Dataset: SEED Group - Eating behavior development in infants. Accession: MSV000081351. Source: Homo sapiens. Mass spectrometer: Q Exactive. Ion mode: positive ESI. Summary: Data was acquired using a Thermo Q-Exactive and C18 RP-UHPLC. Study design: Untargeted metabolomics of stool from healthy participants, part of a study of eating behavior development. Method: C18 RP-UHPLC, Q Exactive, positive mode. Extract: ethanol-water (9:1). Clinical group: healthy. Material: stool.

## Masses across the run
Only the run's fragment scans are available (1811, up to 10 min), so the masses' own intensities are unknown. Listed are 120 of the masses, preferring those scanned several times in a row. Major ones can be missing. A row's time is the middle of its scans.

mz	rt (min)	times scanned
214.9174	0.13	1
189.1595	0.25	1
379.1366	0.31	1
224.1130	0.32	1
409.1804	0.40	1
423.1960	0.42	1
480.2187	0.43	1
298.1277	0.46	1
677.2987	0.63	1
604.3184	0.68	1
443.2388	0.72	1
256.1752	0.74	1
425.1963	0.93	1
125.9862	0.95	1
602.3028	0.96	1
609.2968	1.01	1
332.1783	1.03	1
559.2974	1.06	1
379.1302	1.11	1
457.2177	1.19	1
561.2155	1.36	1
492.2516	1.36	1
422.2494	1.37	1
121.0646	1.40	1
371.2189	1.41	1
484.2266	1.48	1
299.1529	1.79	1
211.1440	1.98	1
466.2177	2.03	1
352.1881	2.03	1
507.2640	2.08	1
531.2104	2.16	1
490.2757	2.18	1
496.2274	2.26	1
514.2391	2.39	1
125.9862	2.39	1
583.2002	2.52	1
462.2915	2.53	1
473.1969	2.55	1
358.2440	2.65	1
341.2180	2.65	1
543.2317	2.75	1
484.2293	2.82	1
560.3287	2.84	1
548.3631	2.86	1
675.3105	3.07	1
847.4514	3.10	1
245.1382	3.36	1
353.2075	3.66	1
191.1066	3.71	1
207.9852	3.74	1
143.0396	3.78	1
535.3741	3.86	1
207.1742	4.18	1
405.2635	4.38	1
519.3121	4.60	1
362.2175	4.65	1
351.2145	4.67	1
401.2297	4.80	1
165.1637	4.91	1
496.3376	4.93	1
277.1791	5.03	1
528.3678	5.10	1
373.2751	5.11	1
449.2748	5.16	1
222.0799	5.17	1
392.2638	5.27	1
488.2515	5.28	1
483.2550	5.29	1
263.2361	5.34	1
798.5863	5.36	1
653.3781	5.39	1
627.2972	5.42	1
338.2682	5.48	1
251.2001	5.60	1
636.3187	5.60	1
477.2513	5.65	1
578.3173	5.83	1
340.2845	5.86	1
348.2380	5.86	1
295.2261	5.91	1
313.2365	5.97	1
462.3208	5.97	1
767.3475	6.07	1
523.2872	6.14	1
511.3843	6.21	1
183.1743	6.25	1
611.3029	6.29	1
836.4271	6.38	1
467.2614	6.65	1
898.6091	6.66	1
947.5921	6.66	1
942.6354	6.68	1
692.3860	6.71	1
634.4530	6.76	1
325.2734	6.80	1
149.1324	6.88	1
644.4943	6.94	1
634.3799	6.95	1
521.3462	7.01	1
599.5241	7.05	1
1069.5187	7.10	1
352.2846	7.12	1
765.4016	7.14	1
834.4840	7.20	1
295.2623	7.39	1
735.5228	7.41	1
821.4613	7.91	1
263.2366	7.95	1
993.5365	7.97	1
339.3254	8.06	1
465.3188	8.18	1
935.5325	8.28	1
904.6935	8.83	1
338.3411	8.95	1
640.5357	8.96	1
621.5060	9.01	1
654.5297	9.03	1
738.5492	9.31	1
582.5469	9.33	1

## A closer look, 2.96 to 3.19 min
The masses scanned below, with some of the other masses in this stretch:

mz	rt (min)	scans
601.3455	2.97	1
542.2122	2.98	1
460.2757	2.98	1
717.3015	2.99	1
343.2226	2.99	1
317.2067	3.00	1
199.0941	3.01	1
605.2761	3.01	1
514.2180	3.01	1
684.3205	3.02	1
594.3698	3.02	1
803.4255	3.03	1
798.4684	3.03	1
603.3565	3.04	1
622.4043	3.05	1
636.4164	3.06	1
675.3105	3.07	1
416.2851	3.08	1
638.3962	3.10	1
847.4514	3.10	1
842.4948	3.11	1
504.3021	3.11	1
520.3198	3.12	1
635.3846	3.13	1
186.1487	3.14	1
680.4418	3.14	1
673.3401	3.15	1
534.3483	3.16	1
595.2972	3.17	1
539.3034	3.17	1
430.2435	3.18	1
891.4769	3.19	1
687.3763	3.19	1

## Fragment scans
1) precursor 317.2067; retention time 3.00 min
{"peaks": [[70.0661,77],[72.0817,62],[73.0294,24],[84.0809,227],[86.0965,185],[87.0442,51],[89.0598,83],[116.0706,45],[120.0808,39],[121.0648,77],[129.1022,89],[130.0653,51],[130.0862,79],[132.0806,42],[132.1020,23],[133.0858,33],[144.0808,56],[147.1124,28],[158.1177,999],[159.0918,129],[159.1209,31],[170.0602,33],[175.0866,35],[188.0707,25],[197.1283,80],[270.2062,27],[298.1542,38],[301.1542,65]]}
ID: Likely formula C15H28N2O5 ([M+H]+, ion C15H29N2O5+). Confidence 0.87. Likely class: Carboxylic acids and derivatives.
Assigned peaks: m/z 70.0661 C4H8N+ | m/z 72.0817 C4H10N+ | m/z 84.0809 C5H10N+ | m/z 86.0965 C5H12N+ | m/z 87.0442 C4H7O2+ | m/z 89.0598 C4H9O2+ | m/z 116.0706 C5H10NO2+ | m/z 121.0648 C8H9O+ | m/z 129.1022 C6H13N2O+ | m/z 130.0653 C9H8N+ | m/z 130.0862 C6H12NO2+ | m/z 132.0806 C9H10N+ | m/z 144.0808 C10H10N+ | m/z 158.1177 C8H16NO2+ | m/z 159.0918 C10H11N2+ | m/z 197.1283 C10H17N2O2+

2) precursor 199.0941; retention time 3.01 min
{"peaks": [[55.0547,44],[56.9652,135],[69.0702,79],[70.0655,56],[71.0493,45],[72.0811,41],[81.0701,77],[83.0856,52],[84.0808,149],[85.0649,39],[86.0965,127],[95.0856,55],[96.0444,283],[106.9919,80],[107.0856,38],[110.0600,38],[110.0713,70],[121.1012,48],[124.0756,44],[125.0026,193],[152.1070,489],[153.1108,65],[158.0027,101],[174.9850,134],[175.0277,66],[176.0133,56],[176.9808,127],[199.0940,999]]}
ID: Small ions: 124.0756 C7H10NO+, 110.0713 C5H8N3+, 85.0649 C5H9O+, 83.0856 C6H11+, 71.0493 C4H7O+, 70.0655 C4H8N+, 69.0702 C5H9+, 55.0547 C4H7+. No formula scored well. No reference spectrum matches.

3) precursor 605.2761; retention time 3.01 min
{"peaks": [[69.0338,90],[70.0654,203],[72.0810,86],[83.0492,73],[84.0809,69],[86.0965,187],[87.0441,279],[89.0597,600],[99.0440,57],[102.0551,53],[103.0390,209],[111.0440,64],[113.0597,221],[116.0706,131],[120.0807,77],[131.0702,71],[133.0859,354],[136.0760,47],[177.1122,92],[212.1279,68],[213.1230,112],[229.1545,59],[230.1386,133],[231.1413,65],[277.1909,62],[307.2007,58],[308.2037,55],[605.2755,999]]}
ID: Tentative formulas, best first: C23H45N2O16+ 0.81. If C23H45N2O16+: fragments: 307.2007 C17H27N2O3+, 277.1909 C16H25N2O2+, 230.1386 C11H20NO4+, 229.1545 C11H21N2O3+, 213.1230 C10H17N2O3+, 212.1279 C11H18NO3+, 177.1122 C8H17O4+, 136.0760 C8H10NO+, 133.0859 C6H13O3+, 131.0702 C6H11O3+, 120.0807 C8H10N+, 116.0706 C5H10NO2+, 113.0597 C6H9O2+, 111.0440 C6H7O2+, 103.0390 C4H7O3+, 102.0551 C4H8NO2+, 99.0440 C5H7O2+, 89.0597 C4H9O2+, 87.0441 C4H7O2+, 86.0965 C5H12N+, 84.0809 C5H10N+, 83.0492 C5H7O+, 72.0810 C4H10N+, 70.0654 C4H8N+, 69.0338 C4H5O+. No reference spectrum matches.

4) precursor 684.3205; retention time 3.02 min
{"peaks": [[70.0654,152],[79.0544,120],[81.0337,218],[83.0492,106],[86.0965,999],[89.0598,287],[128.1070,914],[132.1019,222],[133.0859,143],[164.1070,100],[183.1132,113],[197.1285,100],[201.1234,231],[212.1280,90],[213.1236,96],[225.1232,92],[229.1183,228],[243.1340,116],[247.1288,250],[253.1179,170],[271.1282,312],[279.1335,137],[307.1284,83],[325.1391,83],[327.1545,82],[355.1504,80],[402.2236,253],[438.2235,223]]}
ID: Small ions: 164.1070 C10H14NO+, 133.0859 C6H13O3+, 132.1019 C6H14NO2+, 128.1070 C7H14NO+, 89.0598 C4H9O2+, 86.0965 C5H12N+, 83.0492 C5H7O+, 81.0337 C5H5O+, 79.0544 C6H7+, 70.0654 C4H8N+. Commonly read as 89.0598 (polyethylene glycol unit), 86.0965 (leucine or isoleucine immonium), 70.0654 (proline immonium), though other structures fit. Tentative formulas, best first: C28H50N3O16+ 0.12. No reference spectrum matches.

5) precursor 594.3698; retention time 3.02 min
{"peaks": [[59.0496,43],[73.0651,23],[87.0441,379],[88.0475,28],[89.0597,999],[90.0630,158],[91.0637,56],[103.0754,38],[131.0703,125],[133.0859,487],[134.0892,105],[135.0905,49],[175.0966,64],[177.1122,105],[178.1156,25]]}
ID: Likely formula C25H52O14 ([M+NH4]+, ion C25H56NO14+). Confidence 0.81.
Assigned peaks: m/z 59.0496 C3H7O+ | m/z 87.0441 C4H7O2+ | m/z 89.0597 C4H9O2+ | m/z 131.0703 C6H11O3+ | m/z 133.0859 C6H13O3+ | m/z 175.0966 C8H15O4+ | m/z 177.1122 C8H17O4+

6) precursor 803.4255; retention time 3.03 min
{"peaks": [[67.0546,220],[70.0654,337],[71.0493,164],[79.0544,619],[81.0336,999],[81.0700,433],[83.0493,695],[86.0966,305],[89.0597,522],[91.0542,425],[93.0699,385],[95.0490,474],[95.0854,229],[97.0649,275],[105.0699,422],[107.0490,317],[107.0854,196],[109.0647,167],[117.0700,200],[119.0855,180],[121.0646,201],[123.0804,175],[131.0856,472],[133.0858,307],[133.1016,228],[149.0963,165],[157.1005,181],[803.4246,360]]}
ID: Small ions: 157.1005 C12H13+, 149.0963 C10H13O+, 133.1016 C10H13+, 133.0858 C6H13O3+, 131.0856 C10H11+, 123.0804 C8H11O+, 119.0855 C9H11+, 117.0700 C9H9+, 109.0647 C7H9O+, 107.0854 C8H11+, 105.0699 C8H9+, 97.0649 C6H9O+, 95.0854 C7H11+, 95.0490 C6H7O+, 93.0699 C7H9+, 91.0542 C7H7+, 89.0597 C4H9O2+, 86.0966 C5H12N+, 83.0493 C5H7O+, 81.0700 C6H9+, 81.0336 C5H5O+, 79.0544 C6H7+, 71.0493 C4H7O+, 70.0654 C4H8N+, 67.0546 C5H7+. Commonly read as 133.0858 (polyethylene glycol unit), 91.0542 (benzyl or tropylium), 89.0597 (polyethylene glycol unit), though other structures fit. No formula scored well. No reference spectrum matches.

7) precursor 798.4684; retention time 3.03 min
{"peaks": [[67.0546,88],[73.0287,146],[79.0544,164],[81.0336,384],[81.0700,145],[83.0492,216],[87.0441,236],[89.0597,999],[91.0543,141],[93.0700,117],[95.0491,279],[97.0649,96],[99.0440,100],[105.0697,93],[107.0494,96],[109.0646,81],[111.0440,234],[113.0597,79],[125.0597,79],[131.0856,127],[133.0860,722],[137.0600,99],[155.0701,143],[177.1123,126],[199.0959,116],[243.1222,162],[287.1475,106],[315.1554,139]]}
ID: Small ions: 133.0860 C6H13O3+, 131.0856 C10H11+, 125.0597 C7H9O2+, 113.0597 C6H9O2+, 111.0440 C6H7O2+, 107.0494 C7H7O+, 105.0697 C8H9+, 99.0440 C5H7O2+, 97.0649 C6H9O+, 95.0491 C6H7O+, 93.0700 C7H9+, 91.0543 C7H7+, 89.0597 C4H9O2+, 87.0441 C4H7O2+, 83.0492 C5H7O+, 81.0700 C6H9+, 81.0336 C5H5O+, 79.0544 C6H7+, 73.0287 C3H5O2+, 67.0546 C5H7+. Commonly read as 133.0860 (polyethylene glycol unit), 89.0597 (polyethylene glycol unit), though other structures fit. No formula scored well. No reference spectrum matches.

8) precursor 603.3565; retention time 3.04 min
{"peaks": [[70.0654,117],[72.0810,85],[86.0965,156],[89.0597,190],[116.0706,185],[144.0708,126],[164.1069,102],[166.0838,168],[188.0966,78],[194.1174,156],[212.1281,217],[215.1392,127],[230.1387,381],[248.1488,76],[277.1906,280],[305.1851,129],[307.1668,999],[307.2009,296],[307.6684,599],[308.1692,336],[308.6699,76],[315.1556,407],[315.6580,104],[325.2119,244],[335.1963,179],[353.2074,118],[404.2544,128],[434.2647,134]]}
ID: Small ions: 164.1069 C10H14NO+, 116.0706 C5H10NO2+, 89.0597 C4H9O2+, 86.0965 C5H12N+, 72.0810 C4H10N+, 70.0654 C4H8N+. Commonly read as 89.0597 (polyethylene glycol unit), 86.0965 (leucine or isoleucine immonium), though other structures fit. No formula scored well. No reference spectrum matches.

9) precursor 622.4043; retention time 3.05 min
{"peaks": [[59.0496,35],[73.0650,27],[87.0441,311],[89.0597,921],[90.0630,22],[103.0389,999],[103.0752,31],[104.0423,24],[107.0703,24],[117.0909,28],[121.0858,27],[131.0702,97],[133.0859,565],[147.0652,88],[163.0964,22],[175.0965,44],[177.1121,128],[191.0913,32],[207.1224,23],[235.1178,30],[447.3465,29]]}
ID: Likely formula C27H56O14 ([M+NH4]+, ion C27H60NO14+). Confidence 0.90. Likely class: Organooxygen compounds.
Assigned peaks: m/z 87.0441 C4H7O2+ | m/z 89.0597 C4H9O2+ | m/z 103.0389 C4H7O3+ | m/z 131.0702 C6H11O3+ | m/z 133.0859 C6H13O3+ | m/z 147.0652 C6H11O4+ | m/z 175.0965 C8H15O4+ | m/z 177.1121 C8H17O4+

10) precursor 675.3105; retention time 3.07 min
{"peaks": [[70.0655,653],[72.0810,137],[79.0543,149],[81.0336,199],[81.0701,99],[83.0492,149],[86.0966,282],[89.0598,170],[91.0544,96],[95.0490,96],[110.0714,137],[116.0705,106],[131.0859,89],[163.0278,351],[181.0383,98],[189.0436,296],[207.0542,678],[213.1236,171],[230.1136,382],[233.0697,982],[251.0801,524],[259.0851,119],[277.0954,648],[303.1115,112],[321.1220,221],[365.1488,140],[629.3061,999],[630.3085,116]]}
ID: Neutral losses: CH2O2 to 629.3061. Small ions: 131.0859 C10H11+, 116.0705 C5H10NO2+, 110.0714 C5H8N3+, 95.0490 C6H7O+, 91.0544 C7H7+, 89.0598 C4H9O2+, 86.0966 C5H12N+, 83.0492 C5H7O+, 81.0701 C6H9+, 81.0336 C5H5O+, 79.0543 C6H7+, 72.0810 C4H10N+, 70.0655 C4H8N+. Commonly read as 89.0598 (polyethylene glycol unit), 86.0966 (leucine or isoleucine immonium), 70.0655 (proline immonium), though other structures fit. No formula scored well. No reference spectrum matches.

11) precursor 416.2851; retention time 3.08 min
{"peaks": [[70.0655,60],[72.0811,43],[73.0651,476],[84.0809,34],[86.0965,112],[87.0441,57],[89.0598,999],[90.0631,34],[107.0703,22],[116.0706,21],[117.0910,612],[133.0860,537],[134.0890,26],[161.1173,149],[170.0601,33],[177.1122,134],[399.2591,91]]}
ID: Likely 3,6,9,12,15,18,21,24-octaoxahexacosan-1-ol, CCOCCOCCOCCOCCOCCOCCOCCOCCO (C18H38O9, [M+NH4]+). Confidence 0.74. Likely class: Organooxygen compounds.
Chance of each structure for C18H38O9 [M+NH4]+: 3,6,9,12,15,18,21,24-octaoxahexacosan-1-ol, CCOCCOCCOCCOCCOCCOCCOCCOCCO: 0.74 | something else: 0.26
Assigned peaks: m/z 73.0651 C4H9O+ from *CCOCC | m/z 87.0441 C4H7O2+ | m/z 89.0598 C4H9O2+ | m/z 117.0910 C6H13O2+ from *CCOCCOCC | m/z 133.0860 C6H13O3+ | m/z 161.1173 C8H17O3+ from *CCOCCOCCOCC | m/z 177.1122 C8H17O4+ | m/z 399.2591 C18H39O9+ (NH3 lost)

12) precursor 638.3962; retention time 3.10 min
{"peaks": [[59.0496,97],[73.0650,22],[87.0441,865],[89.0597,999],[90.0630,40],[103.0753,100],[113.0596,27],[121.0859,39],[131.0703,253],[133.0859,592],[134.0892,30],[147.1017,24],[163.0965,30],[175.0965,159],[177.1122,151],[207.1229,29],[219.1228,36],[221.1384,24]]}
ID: Likely formula C27H56O15 ([M+NH4]+, ion C27H60NO15+). Confidence 0.72.
Assigned peaks: m/z 59.0496 C3H7O+ | m/z 87.0441 C4H7O2+ | m/z 89.0597 C4H9O2+ | m/z 103.0753 C5H11O2+ | m/z 131.0703 C6H11O3+ | m/z 133.0859 C6H13O3+ | m/z 175.0965 C8H15O4+ | m/z 177.1122 C8H17O4+

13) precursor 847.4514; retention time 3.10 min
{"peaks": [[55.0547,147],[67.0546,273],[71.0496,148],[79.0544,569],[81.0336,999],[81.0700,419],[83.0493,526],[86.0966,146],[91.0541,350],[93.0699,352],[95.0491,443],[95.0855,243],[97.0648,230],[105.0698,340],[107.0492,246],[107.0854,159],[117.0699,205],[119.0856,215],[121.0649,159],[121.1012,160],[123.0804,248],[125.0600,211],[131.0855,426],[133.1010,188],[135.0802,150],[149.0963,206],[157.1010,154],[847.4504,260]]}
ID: Small ions: 157.1010 C12H13+, 149.0963 C10H13O+, 133.1010 C10H13+, 131.0855 C10H11+, 125.0600 C7H9O2+, 123.0804 C8H11O+, 121.0649 C8H9O+, 119.0856 C9H11+, 117.0699 C9H9+, 107.0854 C8H11+, 107.0492 C7H7O+, 105.0698 C8H9+, 97.0648 C6H9O+, 95.0855 C7H11+, 95.0491 C6H7O+, 93.0699 C7H9+, 91.0541 C7H7+, 86.0966 C5H12N+, 83.0493 C5H7O+, 81.0700 C6H9+, 81.0336 C5H5O+, 79.0544 C6H7+, 71.0496 C4H7O+, 67.0546 C5H7+, 55.0547 C4H7+. Commonly read as 91.0541 (benzyl or tropylium), though other structures fit. No formula scored well. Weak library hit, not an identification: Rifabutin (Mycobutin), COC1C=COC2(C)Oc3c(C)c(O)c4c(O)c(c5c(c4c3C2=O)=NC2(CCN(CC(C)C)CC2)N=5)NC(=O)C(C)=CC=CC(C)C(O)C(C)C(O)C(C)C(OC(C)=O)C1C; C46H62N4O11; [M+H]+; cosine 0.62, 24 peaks.

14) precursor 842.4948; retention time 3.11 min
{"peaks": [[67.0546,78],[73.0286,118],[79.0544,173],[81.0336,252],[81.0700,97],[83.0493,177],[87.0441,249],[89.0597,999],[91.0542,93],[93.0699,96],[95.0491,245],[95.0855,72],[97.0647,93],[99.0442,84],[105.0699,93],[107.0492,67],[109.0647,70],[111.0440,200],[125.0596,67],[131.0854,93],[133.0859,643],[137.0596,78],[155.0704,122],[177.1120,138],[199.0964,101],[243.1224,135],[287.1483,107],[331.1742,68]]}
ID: Likely formula C18H36O10 ([2M+NH4]+, ion C36H76NO20+). This ion alone may not settle the call. Confidence 0.77.
Assigned peaks: m/z 67.0546 C5H7+ | m/z 73.0286 C3H5O2+ | m/z 79.0544 C6H7+ | m/z 81.0336 C5H5O+ | m/z 81.0700 C6H9+ | m/z 83.0493 C5H7O+ | m/z 87.0441 C4H7O2+ | m/z 89.0597 C4H9O2+ | m/z 91.0542 C7H7+ | m/z 93.0699 C7H9+ | m/z 95.0491 C6H7O+ | m/z 95.0855 C7H11+ | m/z 97.0647 C6H9O+ | m/z 99.0442 C5H7O2+ | m/z 105.0699 C8H9+ | m/z 107.0492 C7H7O+ | m/z 109.0647 C7H9O+ | m/z 111.0440 C6H7O2+ | m/z 125.0596 C7H9O2+ | m/z 131.0854 C10H11+ | m/z 133.0859 C6H13O3+ | m/z 137.0596 C8H9O2+ | m/z 155.0704 C8H11O3+ | m/z 177.1120 C8H17O4+ | m/z 199.0964 C10H15O4+ | m/z 243.1224 C12H19O5+ | m/z 287.1483 C14H23O6+ | m/z 331.1742 C16H27O7+

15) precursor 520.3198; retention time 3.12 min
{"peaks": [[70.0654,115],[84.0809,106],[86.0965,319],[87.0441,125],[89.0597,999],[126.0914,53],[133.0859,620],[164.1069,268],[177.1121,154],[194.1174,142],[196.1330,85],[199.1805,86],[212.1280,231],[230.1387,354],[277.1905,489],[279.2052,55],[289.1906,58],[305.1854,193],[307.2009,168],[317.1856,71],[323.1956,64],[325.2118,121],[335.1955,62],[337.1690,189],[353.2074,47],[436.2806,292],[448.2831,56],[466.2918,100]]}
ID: Small ions: 164.1069 C10H14NO+, 133.0859 C6H13O3+, 126.0914 C7H12NO+, 89.0597 C4H9O2+, 87.0441 C4H7O2+, 86.0965 C5H12N+, 84.0809 C5H10N+, 70.0654 C4H8N+. Commonly read as 133.0859 (polyethylene glycol unit), 89.0597 (polyethylene glycol unit), 86.0965 (leucine or isoleucine immonium), though other structures fit. No formula scored well. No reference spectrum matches.

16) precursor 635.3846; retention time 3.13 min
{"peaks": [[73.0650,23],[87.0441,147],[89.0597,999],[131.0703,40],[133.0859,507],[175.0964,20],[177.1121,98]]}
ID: Likely HO-PEG14-OH, OCCOCCOCCOCCOCCOCCOCCOCCOCCOCCOCCOCCOCCOCCO (C28H58O15, [M+H]+). Confidence 0.83. Likely class: Organooxygen compounds.
Chance of each structure for C28H58O15 [M+H]+: HO-PEG14-OH, OCCOCCOCCOCCOCCOCCOCCOCCOCCOCCOCCOCCOCCOCCO: 0.83 | something else: 0.17
Assigned peaks: m/z 87.0441 C4H7O2+ | m/z 89.0597 C4H9O2+ from *CCOCCO | m/z 133.0859 C6H13O3+ from *CCOCCOCCO | m/z 177.1121 C8H17O4+ from *CCOCCOCCOCCO

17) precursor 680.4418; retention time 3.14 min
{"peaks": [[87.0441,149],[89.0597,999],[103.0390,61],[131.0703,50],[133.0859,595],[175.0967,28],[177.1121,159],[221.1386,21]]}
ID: Likely formula C30H62O15 ([M+NH4]+, ion C30H66NO15+). Confidence 0.87. Likely class: Organooxygen compounds.
Chance of each structure for C30H62O15 [M+NH4]+: CCOCCOCCOCCOCCOCCOCCOCCOCCOCCOCCOCCOCCOCCOCCO: 0.43 | OCCOCCOCCOCCOCCOCCOCCCCOCCOCCOCCOCCOCCOCCOCCO: 0.17 | something else: 0.40
Assigned peaks: m/z 87.0441 C4H7O2+ | m/z 89.0597 C4H9O2+ | m/z 103.0390 C4H7O3+ | m/z 131.0703 C6H11O3+ | m/z 133.0859 C6H13O3+ | m/z 177.1121 C8H17O4+

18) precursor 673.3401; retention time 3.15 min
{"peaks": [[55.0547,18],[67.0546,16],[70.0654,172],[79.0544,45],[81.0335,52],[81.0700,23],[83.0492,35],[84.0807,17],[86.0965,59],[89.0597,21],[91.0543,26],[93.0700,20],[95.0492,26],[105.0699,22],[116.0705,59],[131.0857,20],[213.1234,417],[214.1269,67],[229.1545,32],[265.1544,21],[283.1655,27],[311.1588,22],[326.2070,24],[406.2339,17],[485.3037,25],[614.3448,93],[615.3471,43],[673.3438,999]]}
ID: Appears at about the same time as scan 16, and together they fit one molecule, C28H58O15, as [M+H]+ there and [M+K]+ here. From this scan alone: Small ions: 116.0705 C5H10NO2+, 105.0699 C8H9+, 95.0492 C6H7O+, 91.0543 C7H7+, 86.0965 C5H12N+, 83.0492 C5H7O+, 81.0700 C6H9+, 81.0335 C5H5O+, 79.0544 C6H7+, 70.0654 C4H8N+. Commonly read as 70.0654 (proline immonium), though other structures fit. No formula scored well. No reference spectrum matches.

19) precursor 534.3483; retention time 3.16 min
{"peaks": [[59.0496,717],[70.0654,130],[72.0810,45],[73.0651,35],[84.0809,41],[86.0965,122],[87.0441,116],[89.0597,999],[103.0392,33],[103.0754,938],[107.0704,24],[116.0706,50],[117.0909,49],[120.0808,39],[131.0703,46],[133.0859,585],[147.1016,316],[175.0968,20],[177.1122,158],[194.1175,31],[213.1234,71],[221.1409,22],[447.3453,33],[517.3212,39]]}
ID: Likely COCCOCCOCCOCCOCCOCCOCCOCCOCCOCCOCCO (C23H48O12, [M+NH4]+). Confidence 0.72. Likely class: Organooxygen compounds.
Chance of each structure for C23H48O12 [M+NH4]+: COCCOCCOCCOCCOCCOCCOCCOCCOCCOCCOCCO: 0.72 | something else: 0.28
Assigned peaks: m/z 59.0496 C3H7O+ | m/z 87.0441 C4H7O2+ | m/z 89.0597 C4H9O2+ | m/z 103.0754 C5H11O2+ from *CCOCCOC | m/z 117.0909 C6H13O2+ | m/z 131.0703 C6H11O3+ | m/z 133.0859 C6H13O3+ | m/z 147.1016 C7H15O3+ from *CCOCCOCCOC | m/z 177.1122 C8H17O4+

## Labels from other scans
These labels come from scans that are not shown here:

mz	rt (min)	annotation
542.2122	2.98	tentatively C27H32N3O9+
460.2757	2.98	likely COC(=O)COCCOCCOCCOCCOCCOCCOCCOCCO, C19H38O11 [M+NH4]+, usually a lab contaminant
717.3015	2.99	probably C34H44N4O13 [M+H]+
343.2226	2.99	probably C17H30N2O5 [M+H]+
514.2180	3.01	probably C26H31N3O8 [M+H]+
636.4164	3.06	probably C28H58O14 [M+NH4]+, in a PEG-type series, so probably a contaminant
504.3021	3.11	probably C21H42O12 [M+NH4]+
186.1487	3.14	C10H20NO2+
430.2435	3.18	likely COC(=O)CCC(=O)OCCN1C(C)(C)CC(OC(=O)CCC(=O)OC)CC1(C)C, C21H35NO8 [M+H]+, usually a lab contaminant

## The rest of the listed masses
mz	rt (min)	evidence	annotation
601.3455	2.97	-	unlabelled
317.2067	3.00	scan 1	probably C15H28N2O5 [M+H]+
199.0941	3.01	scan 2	unlabelled
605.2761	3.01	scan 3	unlabelled
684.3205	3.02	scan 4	unlabelled
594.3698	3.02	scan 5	probably C25H52O14 [M+NH4]+
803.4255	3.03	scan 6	unlabelled
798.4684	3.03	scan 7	unlabelled
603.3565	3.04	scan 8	unlabelled
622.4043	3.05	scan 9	probably C27H56O14 [M+NH4]+
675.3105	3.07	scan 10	unlabelled
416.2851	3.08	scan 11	likely 3,6,9,12,15,18,21,24-octaoxahexacosan-1-ol, C18H38O9 [M+NH4]+, usually a lab contaminant
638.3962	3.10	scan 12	probably C27H56O15 [M+NH4]+
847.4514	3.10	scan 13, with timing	probably [2M+Na]+ of the molecule that gives 842.4948 (C18H36O10)
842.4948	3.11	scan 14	probably C18H36O10 [2M+NH4]+
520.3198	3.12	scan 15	unlabelled
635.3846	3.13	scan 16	likely HO-PEG14-OH, C28H58O15 [M+H]+, usually a lab contaminant
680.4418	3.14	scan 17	probably C30H62O15 [M+NH4]+, in a PEG-type series, so probably a contaminant
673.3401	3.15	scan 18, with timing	probably [M+K]+ of the molecule that gives 635.3846 (likely HO-PEG14-OH), usually a lab contaminant
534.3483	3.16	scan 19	likely COCCOCCOCCOCCOCCOCCOCCOCCOCCOCCOCCO, C23H48O12 [M+NH4]+, usually a lab contaminant
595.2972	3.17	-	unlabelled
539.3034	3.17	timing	probably [M+Na]+ of the molecule that gives 534.3483 (likely COCCOCCOCCOCCOCCOCCOCCOCCOCCOCCOCCO), usually a lab contaminant
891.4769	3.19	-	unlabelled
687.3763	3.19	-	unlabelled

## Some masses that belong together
- At 3.11 min, 2 masses probably come from one molecule, C18H36O10: 842.4948 [2M+NH4]+ and 847.4514 [2M+Na]+.
- At 3.13 min, 2 masses probably come from one molecule, likely HO-PEG14-OH (C28H58O15), usually a lab contaminant: 635.3846 [M+H]+ and 673.3401 [M+K]+.
- At 3.16 min, 2 masses probably come from one molecule, likely COCCOCCOCCOCCOCCOCCOCCOCCOCCOCCOCCO (C23H48O12), usually a lab contaminant: 534.3483 [M+NH4]+ and 539.3034 [M+Na]+.